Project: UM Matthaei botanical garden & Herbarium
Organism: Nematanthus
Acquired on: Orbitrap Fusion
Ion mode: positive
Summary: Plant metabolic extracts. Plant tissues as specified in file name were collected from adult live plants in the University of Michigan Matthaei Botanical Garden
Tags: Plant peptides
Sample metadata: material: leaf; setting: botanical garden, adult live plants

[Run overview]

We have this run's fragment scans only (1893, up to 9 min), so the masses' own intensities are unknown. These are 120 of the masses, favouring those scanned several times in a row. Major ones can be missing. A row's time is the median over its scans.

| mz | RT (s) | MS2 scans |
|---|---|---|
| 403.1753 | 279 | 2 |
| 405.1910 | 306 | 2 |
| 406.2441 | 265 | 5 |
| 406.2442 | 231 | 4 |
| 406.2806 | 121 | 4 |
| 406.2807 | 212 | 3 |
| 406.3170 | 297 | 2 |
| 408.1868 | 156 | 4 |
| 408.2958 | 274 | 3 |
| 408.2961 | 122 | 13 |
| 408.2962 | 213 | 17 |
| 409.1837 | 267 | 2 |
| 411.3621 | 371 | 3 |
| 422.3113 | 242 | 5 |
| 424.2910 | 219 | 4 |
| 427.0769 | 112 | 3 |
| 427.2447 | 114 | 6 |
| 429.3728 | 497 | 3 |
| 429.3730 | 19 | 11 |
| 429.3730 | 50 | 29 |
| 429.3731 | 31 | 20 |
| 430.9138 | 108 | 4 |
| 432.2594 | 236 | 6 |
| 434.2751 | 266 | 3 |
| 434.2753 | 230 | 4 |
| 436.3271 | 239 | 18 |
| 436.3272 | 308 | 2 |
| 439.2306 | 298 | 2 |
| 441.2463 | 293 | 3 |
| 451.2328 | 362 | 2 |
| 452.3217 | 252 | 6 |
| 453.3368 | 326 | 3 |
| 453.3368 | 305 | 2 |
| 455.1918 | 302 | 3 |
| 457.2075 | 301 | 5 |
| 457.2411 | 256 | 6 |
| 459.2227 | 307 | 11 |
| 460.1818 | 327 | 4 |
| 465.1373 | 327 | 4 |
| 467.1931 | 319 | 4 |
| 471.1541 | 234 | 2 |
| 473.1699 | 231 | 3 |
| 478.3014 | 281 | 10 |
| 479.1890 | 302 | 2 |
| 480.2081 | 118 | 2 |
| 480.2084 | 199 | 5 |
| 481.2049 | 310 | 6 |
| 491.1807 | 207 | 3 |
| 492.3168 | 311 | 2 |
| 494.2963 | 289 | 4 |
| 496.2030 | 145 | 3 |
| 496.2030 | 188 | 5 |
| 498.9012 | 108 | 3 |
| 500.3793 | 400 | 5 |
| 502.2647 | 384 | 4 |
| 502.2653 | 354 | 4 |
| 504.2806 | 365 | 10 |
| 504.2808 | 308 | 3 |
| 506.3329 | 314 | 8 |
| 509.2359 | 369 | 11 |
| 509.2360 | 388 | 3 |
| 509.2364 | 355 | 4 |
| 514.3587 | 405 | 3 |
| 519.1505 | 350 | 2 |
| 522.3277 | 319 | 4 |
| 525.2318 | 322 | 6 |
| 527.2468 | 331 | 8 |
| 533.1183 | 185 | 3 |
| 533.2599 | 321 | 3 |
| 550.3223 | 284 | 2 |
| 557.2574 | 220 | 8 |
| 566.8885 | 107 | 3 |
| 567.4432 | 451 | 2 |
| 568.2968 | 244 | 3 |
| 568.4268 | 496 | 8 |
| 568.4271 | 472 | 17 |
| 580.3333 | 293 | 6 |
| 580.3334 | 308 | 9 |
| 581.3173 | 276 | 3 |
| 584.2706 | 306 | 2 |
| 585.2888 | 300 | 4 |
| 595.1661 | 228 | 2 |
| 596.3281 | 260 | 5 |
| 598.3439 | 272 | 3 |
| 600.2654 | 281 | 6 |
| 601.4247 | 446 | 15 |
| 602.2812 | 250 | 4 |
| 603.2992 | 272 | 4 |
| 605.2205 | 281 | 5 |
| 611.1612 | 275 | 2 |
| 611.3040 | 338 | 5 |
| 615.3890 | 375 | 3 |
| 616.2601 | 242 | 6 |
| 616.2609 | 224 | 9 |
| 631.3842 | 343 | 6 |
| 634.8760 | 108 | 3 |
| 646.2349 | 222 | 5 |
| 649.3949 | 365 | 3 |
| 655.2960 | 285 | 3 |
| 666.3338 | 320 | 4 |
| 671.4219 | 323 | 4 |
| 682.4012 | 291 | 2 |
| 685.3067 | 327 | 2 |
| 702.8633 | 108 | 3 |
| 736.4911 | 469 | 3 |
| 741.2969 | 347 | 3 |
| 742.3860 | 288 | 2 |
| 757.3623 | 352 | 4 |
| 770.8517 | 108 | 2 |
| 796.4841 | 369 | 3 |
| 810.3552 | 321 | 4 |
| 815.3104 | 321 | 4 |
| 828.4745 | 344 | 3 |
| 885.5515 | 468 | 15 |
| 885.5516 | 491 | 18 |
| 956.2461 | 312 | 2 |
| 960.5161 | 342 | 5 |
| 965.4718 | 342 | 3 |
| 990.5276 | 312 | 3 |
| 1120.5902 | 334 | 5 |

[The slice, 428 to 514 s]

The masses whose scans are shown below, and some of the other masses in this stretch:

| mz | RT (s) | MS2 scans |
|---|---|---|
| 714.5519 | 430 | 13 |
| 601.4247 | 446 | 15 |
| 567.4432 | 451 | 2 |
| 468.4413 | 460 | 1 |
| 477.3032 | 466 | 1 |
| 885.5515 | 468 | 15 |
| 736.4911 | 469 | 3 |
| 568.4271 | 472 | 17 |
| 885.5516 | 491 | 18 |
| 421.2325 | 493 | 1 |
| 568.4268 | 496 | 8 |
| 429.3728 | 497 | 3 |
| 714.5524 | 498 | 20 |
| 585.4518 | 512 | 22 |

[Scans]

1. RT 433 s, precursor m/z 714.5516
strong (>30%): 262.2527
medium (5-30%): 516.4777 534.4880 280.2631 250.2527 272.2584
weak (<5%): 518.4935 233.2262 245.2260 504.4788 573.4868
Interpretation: Tentatively the lipid HexCer 34:2;O3 (C40H75NO9, [M+H]+). (p = 0.63)

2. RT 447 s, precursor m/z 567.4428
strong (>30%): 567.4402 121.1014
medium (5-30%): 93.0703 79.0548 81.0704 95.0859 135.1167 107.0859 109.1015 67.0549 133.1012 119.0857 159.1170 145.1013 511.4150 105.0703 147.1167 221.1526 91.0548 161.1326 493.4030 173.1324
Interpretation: Ion formula probably C37H59O4+.

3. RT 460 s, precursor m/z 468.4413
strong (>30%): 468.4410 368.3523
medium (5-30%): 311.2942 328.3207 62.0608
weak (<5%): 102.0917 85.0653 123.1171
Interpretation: [M+H]+ of C29H57NO3; probably CCCCCCCCCCCCCCCCCC(=O)OCCN1C(C)(C)CC(O)CC1(C)C or a near isomer. (p = 0.72) Likely class: Fatty Acyls.

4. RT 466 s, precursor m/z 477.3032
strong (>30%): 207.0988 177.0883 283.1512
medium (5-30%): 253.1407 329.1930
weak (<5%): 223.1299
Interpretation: No annotation.

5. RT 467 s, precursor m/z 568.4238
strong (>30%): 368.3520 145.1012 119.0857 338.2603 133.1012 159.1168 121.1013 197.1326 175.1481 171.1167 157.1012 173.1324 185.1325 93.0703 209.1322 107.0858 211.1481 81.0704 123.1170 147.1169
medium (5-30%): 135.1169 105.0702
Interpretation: Ion C40H55O2+, likely [M+H]+ of C40H54O2; structure open. (p = 0.71) Likely class: Prenol lipids. What was isolated is the M+1 isotope of that ion.

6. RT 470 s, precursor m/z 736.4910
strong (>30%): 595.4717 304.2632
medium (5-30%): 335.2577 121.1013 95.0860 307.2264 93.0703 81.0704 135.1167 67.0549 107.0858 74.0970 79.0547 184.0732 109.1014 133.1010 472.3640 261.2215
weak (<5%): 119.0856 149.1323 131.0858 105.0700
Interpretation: Ion formula C41H71NO8P+; adduct and structure open. (p = 0.95)

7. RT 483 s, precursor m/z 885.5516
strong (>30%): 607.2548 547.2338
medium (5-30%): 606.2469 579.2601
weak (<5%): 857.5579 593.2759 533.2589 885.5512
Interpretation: [M+H]+ of C55H72N4O6; a weak lead is Pheophytin-b, C=Cc1c(C)c2cc3nc(c4c5[nH]c(cc6nc(cc1[nH]2)C(C=O)=C6CC)c(C)c5C(=O)C4C(=O)OC)C(CCC(=O)OCC=C(C)CCCC(C)CCCC(C)CCCC(C)C)C3C or something close to it. (p = 0.66)

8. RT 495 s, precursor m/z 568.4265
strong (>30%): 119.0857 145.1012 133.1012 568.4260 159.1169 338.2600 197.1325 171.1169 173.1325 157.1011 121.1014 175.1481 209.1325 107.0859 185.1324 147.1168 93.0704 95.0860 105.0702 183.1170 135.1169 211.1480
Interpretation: Candidate ion formulas, none certain: C38H54N3O+, score 0.36. By mass alone: 171.1169 C13H15+, 159.1169 C12H15+, 145.1012 C11H13+, 133.1012 C10H13+, 119.0857 C9H11+.

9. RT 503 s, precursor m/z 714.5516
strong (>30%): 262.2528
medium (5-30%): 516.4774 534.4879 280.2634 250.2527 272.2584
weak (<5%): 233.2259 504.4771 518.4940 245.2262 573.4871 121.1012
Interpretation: Tentatively the lipid HexCer 34:2;O3 (C40H75NO9, [M+H]+). (p = 0.63)

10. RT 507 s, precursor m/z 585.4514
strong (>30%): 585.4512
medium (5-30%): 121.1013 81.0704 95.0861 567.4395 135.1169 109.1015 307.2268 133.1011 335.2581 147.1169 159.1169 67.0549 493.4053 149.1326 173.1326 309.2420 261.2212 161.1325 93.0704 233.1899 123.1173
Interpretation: Ion formula probably C37H61O5+.

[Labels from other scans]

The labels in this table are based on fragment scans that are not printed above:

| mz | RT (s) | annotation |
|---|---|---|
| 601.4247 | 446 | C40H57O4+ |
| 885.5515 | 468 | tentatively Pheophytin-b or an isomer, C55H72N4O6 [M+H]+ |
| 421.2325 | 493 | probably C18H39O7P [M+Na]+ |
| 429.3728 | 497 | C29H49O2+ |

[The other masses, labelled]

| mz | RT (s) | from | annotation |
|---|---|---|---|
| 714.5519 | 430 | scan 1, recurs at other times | tentatively HexCer 34:2;O3, C40H75NO9 [M+H]+ (perhaps background, or a peak's tail) |
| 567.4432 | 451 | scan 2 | tentatively C37H59O4+ |
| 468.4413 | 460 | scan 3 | likely CCCCCCCCCCCCCCCCCC(=O)OCCN1C(C)(C)CC(O)CC1(C)C or an isomer, C29H57NO3 [M+H]+, usually a lab contaminant |
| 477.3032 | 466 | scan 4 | unassigned |
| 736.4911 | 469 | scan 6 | C41H71NO8P+ |
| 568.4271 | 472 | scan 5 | perhaps an isotope peak of C40H55O2+ |
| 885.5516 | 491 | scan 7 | tentatively Pheophytin-b or an isomer, C55H72N4O6 [M+H]+ |
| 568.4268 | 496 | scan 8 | unassigned |
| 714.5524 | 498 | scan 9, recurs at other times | tentatively HexCer 34:2;O3, C40H75NO9 [M+H]+ (perhaps background, or a peak's tail) |
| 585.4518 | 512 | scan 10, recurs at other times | tentatively C37H61O5+ (perhaps background, or a peak's tail) |